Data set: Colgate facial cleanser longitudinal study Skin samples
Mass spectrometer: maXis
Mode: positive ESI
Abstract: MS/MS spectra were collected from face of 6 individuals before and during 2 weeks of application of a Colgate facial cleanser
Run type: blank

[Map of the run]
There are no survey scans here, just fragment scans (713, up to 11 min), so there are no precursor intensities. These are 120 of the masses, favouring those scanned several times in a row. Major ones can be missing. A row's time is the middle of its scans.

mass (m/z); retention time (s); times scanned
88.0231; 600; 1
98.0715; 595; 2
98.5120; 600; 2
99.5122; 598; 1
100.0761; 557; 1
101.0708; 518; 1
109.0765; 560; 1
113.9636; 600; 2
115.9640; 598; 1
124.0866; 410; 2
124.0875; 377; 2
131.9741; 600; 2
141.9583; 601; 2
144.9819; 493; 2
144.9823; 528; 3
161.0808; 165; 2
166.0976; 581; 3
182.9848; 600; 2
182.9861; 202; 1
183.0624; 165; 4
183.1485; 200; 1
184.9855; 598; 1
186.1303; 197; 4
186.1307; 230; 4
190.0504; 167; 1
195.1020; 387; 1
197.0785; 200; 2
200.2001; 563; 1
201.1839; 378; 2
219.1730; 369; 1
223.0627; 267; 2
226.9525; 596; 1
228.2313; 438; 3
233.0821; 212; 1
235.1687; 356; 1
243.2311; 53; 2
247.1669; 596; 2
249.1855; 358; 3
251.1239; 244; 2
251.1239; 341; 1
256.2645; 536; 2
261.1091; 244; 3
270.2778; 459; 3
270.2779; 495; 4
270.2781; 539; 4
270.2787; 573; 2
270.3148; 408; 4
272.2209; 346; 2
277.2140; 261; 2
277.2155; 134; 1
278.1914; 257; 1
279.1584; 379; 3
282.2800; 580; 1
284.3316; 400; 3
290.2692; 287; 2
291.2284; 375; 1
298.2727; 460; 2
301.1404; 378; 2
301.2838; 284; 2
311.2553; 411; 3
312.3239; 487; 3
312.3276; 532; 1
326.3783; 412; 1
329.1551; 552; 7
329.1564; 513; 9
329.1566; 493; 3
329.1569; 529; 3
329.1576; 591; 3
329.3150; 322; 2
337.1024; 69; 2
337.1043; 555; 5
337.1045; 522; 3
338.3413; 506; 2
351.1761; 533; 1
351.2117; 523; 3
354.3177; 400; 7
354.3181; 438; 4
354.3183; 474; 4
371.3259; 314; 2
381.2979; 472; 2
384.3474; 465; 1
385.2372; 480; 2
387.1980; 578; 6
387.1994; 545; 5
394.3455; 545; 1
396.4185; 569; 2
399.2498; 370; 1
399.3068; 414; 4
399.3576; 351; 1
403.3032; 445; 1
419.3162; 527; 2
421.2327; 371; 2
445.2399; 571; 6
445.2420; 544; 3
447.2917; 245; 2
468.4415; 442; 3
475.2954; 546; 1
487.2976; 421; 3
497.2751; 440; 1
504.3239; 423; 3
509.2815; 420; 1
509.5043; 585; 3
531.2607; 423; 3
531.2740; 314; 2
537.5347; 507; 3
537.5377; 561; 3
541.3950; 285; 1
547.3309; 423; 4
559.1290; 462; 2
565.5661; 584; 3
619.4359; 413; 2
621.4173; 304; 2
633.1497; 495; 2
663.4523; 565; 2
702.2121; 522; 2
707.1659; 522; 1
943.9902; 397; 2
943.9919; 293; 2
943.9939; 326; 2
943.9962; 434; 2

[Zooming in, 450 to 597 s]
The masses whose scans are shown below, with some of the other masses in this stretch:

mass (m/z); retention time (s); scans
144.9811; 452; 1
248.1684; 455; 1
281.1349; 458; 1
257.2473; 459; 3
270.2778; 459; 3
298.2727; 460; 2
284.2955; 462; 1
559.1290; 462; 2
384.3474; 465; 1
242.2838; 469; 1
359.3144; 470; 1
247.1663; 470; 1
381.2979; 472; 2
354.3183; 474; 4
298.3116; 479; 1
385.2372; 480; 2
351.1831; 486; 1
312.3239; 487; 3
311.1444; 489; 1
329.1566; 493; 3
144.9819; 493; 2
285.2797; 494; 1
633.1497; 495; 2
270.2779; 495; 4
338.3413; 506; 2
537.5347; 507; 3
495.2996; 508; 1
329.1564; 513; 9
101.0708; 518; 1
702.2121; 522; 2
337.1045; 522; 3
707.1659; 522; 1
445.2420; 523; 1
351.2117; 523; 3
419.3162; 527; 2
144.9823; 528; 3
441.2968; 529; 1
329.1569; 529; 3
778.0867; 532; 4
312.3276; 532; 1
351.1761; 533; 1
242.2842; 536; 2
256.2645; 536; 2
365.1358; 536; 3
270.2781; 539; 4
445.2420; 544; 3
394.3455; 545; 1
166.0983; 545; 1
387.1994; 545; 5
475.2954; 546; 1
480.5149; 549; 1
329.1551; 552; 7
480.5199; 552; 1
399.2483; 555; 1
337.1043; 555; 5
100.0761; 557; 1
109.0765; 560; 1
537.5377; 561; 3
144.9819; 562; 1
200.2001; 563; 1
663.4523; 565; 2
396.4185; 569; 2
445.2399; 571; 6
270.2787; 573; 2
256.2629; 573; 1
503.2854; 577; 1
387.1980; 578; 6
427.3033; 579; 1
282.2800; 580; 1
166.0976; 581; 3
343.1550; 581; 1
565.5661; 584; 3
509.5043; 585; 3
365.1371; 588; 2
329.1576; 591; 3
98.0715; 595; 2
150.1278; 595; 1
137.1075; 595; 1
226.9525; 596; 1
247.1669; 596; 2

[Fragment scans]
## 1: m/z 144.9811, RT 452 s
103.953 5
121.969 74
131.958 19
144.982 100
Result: Reads as inorganic or metal-containing ion. Confidence 0.80.

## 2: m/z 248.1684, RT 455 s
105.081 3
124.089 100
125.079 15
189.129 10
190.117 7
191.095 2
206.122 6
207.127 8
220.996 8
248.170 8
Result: Ranked ion formulas (unconfirmed): C12H26NO2S+ 0.27. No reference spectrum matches.

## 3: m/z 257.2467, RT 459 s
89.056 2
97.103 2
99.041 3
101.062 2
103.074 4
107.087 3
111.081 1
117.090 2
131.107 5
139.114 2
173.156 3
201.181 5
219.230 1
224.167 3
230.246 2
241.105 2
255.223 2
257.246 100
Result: C16H33O2+; most likely C16H32O2 as [M+H]+. No structure assigned.

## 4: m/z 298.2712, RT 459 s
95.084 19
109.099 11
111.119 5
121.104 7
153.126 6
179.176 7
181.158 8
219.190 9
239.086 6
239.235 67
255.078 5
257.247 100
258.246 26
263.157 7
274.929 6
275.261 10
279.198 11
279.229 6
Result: Composition C18H36NO2+; not identified further. A better scan would help confirm this. Confidence 0.91.
Peak assignments:
257.247: C16H33O2+
239.235: C16H31O+
181.158: C12H21O+
153.126: C10H17O+

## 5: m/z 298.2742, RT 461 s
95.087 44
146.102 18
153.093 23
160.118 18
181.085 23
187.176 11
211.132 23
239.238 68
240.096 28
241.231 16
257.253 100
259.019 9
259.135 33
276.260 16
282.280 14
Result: Ion formula probably C18H36NO2+. Much of the strong signal is not assigned to this ion.

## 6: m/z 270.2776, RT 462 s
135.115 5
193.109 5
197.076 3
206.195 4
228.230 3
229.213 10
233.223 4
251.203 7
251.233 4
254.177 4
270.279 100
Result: Ion formula probably C17H36NO+. A better scan would help confirm this.

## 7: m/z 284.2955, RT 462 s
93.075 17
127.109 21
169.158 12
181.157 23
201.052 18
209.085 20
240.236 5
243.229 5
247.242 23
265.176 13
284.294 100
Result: Ion formula probably C18H38NO+.

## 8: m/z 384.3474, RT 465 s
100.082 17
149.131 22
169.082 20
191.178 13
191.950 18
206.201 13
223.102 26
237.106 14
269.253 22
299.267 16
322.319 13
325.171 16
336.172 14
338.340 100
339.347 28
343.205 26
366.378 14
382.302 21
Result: Ion formula probably C23H46NO3+.

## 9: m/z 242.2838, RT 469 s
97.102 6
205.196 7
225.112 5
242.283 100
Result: Ion formula probably C16H36N+.

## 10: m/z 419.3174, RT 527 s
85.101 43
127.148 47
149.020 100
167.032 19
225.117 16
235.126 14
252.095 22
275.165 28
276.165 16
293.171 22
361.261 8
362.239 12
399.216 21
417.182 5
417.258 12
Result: Composition C26H43O4+; not identified further. A better scan would help confirm this. Much of the strong signal is not assigned to this ion.

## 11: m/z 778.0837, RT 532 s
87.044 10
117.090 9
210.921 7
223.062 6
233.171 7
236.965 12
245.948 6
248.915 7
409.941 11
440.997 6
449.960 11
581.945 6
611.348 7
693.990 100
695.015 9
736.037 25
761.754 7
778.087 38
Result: Mass differences fit C3H6 to 736.037. By mass alone: 87.044 C4H7O2+. Formula: undetermined. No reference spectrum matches.

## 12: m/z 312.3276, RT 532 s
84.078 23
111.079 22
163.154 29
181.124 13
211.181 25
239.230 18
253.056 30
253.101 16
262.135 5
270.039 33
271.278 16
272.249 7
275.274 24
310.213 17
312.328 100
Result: Ion formula probably C20H42NO+. A better scan would help confirm this. Much of the strong signal is not assigned to this ion.

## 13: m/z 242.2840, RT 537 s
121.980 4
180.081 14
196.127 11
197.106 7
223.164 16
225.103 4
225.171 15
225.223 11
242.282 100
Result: Ion formula probably C16H36N+.

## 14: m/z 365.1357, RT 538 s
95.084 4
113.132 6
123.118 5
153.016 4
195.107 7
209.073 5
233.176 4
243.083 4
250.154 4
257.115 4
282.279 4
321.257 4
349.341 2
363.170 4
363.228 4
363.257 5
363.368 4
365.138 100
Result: Ion formula probably C20H22NaO5+. A better scan would help confirm this.

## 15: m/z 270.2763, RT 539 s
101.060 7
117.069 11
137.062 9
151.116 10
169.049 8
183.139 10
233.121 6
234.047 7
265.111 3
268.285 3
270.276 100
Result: Ion formula probably C17H36NO+. A better scan would help confirm this.

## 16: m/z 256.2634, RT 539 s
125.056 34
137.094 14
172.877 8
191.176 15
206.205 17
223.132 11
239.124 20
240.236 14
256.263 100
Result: Ion formula probably C16H34NO+.

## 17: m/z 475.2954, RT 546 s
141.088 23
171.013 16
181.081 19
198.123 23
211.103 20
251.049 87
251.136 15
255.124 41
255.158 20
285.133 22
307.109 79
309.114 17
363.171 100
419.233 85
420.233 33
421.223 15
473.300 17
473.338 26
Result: Composition C28H44O4P+; not identified further. A better scan would help confirm this.

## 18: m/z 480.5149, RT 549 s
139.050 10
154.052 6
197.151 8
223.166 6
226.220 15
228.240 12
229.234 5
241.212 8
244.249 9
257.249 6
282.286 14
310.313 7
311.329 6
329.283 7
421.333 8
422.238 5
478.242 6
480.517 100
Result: Ion formula probably C32H66NO+. A better scan would help confirm this.

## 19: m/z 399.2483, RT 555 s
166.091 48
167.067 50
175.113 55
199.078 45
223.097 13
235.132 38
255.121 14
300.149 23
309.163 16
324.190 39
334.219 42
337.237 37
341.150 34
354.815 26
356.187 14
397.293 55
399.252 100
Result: Ion formula probably C18H40O7P+. A better scan would help confirm this.

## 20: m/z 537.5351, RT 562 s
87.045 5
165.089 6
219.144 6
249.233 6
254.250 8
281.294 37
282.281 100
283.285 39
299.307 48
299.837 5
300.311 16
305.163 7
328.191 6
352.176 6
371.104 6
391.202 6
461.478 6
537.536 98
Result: Tentatively N-[2-(hexadecanoylamino)ethyl]hexadecanamide, CCCCCCCCCCCCCCCC(=O)NCCNC(=O)CCCCCCCCCCCCCCC or a related isomer (C34H68N2O2, [M+H]+). Confidence 0.63. Likely class: Fatty Acyls.
Peak assignments:
537.536: precursor
299.307: C18H39N2O+
282.281: C18H36NO+
281.294: C18H37N2+
249.233: C16H29N2+
87.045: C4H7O2+

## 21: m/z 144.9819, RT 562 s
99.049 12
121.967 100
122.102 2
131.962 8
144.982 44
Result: Ion formula probably C5H2N2NaS+. A better scan would help confirm this. Much of the strong signal is not assigned to this ion.

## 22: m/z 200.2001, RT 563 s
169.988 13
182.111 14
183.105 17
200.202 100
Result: Ion formula probably C12H26NO+.

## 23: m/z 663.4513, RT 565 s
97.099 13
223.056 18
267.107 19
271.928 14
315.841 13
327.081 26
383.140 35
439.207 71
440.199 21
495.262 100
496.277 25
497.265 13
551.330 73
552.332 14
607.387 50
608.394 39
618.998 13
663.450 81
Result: [M+H]+ of C42H63O4P; best candidate, uncertain: Tris(2,4-di-tert-butylphenyl)phosphate, CC(C)(C)c1ccc(OP(=O)(Oc2ccc(C(C)(C)C)cc2C(C)(C)C)Oc2ccc(C(C)(C)C)cc2C(C)(C)C)c(C(C)(C)C)c1. Confidence 0.54. Likely class: Organic phosphoric acids and derivatives.
Peak assignments:
663.450: precursor
607.387: C38H56O4P+
551.330: C34H48O4P+
495.262: C30H40O4P+
383.140: C22H24O4P+
Candidates for C42H63O4P [M+H]+, with the chance of each:
Tris(2,4-di-tert-butylphenyl)phosphate, CC(C)(C)c1ccc(OP(=O)(Oc2ccc(C(C)(C)C)cc2C(C)(C)C)Oc2ccc(C(C)(C)C)cc2C(C)(C)C)c(C(C)(C)C)c1 54%
tris(2,6-ditert-butylphenyl) phosphate, CC(C)(C)c1cccc(C(C)(C)C)c1OP(=O)(Oc1c(C(C)(C)C)cccc1C(C)(C)C)Oc1c(C(C)(C)C)cccc1C(C)(C)C 5%
tris(2,5-ditert-butylphenyl) phosphate, CC(C)(C)c1ccc(C(C)(C)C)c(OP(=O)(Oc2cc(C(C)(C)C)ccc2C(C)(C)C)Oc2cc(C(C)(C)C)ccc2C(C)(C)C)c1 3%
something else 38%

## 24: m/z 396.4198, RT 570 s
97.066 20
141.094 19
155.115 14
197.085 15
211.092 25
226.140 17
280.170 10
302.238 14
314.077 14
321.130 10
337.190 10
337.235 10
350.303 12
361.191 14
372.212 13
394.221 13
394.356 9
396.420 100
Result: Ion formula probably C26H54NO+. A better scan would help confirm this.

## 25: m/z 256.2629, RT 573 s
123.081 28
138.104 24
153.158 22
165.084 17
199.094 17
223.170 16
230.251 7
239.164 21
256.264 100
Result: Ion formula probably C16H34NO+.

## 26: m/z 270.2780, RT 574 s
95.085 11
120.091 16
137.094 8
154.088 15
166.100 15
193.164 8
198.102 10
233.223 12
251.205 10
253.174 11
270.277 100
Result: Composition C17H36NO+; not identified further. A better scan would help confirm this.

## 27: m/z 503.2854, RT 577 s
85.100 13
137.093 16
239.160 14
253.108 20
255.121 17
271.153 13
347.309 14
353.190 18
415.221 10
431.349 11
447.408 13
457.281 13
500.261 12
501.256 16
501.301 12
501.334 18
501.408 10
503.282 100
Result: Mass differences fit CH2O2 to 457.281. By mass alone: 85.100 C6H13+. Formula: undetermined. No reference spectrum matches.

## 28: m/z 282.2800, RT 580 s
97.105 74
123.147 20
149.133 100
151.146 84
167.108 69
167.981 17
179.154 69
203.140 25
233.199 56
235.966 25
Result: Formula: undetermined. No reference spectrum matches.

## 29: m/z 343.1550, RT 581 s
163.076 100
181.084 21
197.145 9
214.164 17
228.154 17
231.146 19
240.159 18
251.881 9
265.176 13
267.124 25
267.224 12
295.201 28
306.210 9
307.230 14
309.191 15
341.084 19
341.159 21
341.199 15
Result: Ion formula probably C20H23O5+. A better scan would help confirm this. Much of the strong signal is not assigned to this ion.

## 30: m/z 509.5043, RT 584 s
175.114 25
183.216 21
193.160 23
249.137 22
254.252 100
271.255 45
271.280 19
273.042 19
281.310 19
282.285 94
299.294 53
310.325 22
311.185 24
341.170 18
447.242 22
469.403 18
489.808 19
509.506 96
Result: Ion formula probably C32H65N2O2+. A better scan would help confirm this. Much of the strong signal is not assigned to this ion.

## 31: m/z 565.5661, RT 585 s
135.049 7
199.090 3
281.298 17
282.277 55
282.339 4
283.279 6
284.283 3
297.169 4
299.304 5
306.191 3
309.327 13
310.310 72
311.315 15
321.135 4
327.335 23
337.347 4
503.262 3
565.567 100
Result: Likely N-[2-(hexadecanoylamino)ethyl]octadecanamide, CCCCCCCCCCCCCCCCCC(=O)NCCNC(=O)CCCCCCCCCCCCCCC or a close isomer (C36H72N2O2, [M+H]+). Confidence 0.71.
Peak assignments:
565.567: precursor
337.347: C23H45O+
327.335: C20H43N2O+
310.310: C20H40NO+
309.327: C20H41N2+
299.304: C18H39N2O+
282.277: C18H36NO+

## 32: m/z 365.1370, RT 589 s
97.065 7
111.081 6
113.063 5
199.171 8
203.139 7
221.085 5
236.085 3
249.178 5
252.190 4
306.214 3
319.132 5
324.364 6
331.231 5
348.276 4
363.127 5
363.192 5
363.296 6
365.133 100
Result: Ion formula probably C20H22NaO5+. Another ion of the same compound would help confirm this.

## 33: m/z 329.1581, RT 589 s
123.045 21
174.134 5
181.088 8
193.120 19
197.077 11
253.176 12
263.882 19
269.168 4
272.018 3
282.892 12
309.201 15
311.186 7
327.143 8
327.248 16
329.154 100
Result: By mass alone: 174.134 C6H16N5O+, 123.045 C7H7O2+. Formula: undetermined. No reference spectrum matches.

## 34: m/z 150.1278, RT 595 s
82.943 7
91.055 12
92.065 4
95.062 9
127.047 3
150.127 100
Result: Ion formula probably C10H16N+.

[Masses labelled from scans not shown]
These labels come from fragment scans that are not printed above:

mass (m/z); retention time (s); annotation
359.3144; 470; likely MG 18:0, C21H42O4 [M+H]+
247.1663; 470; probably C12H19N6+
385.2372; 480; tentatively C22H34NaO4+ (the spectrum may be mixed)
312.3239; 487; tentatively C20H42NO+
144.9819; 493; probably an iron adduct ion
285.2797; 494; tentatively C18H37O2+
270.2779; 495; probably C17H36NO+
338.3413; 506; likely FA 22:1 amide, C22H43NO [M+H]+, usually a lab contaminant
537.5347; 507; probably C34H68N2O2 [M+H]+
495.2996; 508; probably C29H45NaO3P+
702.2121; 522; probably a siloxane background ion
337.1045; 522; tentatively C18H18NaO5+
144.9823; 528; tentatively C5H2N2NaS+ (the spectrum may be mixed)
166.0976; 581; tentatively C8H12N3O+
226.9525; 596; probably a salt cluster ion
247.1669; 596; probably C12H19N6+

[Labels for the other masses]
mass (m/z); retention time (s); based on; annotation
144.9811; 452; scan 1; probably an inorganic or metal-containing ion
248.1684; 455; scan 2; unassigned
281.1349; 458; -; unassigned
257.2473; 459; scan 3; probably C16H32O2 [M+H]+
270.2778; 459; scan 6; tentatively C17H36NO+
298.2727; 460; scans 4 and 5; probably C18H36NO2+
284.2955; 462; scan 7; tentatively C18H38NO+
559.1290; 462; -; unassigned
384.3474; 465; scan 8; tentatively C23H46NO3+
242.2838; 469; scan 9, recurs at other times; tentatively C16H36N+ (perhaps background, or a peak's tail)
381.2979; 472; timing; probably [M+Na]+ of the molecule that gives 359.3144 (likely MG 18:0)
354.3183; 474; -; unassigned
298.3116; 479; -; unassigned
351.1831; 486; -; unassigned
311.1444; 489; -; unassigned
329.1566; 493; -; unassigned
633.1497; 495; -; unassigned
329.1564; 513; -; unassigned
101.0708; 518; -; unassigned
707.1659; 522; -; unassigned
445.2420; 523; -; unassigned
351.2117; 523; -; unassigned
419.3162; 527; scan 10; probably C26H43O4+ (the spectrum may be mixed)
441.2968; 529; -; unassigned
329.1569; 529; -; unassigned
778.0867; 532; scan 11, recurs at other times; unassigned (perhaps background, or a peak's tail)
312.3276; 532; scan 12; tentatively C20H42NO+ (the spectrum may be mixed)
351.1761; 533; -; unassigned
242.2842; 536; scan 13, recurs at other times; tentatively C16H36N+ (perhaps background, or a peak's tail)
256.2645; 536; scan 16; tentatively C16H34NO+
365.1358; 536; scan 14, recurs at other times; tentatively C20H22NaO5+ (perhaps background, or a peak's tail)
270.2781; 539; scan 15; tentatively C17H36NO+
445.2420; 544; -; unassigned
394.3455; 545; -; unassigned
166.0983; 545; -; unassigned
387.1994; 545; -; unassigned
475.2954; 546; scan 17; probably C28H44O4P+
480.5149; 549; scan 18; tentatively C32H66NO+
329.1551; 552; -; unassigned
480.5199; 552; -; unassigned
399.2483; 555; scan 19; tentatively C18H40O7P+
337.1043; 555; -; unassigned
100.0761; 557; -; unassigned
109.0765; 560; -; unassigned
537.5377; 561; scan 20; tentatively N-[2-(hexadecanoylamino)ethyl]hexadecanamide or an isomer, C34H68N2O2 [M+H]+, usually a lab contaminant
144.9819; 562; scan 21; tentatively C5H2N2NaS+ (the spectrum may be mixed)
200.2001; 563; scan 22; tentatively C12H26NO+
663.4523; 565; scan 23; tentatively Tris(2,4-di-tert-butylphenyl)phosphate, C42H63O4P [M+H]+, usually a lab contaminant
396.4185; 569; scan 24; tentatively C26H54NO+
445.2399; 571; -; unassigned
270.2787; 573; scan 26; probably C17H36NO+
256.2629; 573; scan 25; tentatively C16H34NO+
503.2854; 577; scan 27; unassigned
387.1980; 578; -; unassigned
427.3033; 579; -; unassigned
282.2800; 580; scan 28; unassigned
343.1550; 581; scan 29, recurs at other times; tentatively C20H23O5+ (the spectrum may be mixed) (perhaps background, or a peak's tail)
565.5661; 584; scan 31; likely N-[2-(hexadecanoylamino)ethyl]octadecanamide or an isomer, C36H72N2O2 [M+H]+, usually a lab contaminant
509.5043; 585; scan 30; tentatively C32H65N2O2+ (the spectrum may be mixed)
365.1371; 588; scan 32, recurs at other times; tentatively C20H22NaO5+ (perhaps background, or a peak's tail)
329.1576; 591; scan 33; unassigned
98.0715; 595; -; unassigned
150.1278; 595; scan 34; tentatively C10H16N+
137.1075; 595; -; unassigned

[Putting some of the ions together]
- At 470 s, 2 masses probably come from one molecule, likely MG 18:0 (C21H42O4): 359.3144 [M+H]+ and 381.2979 [M+Na]+.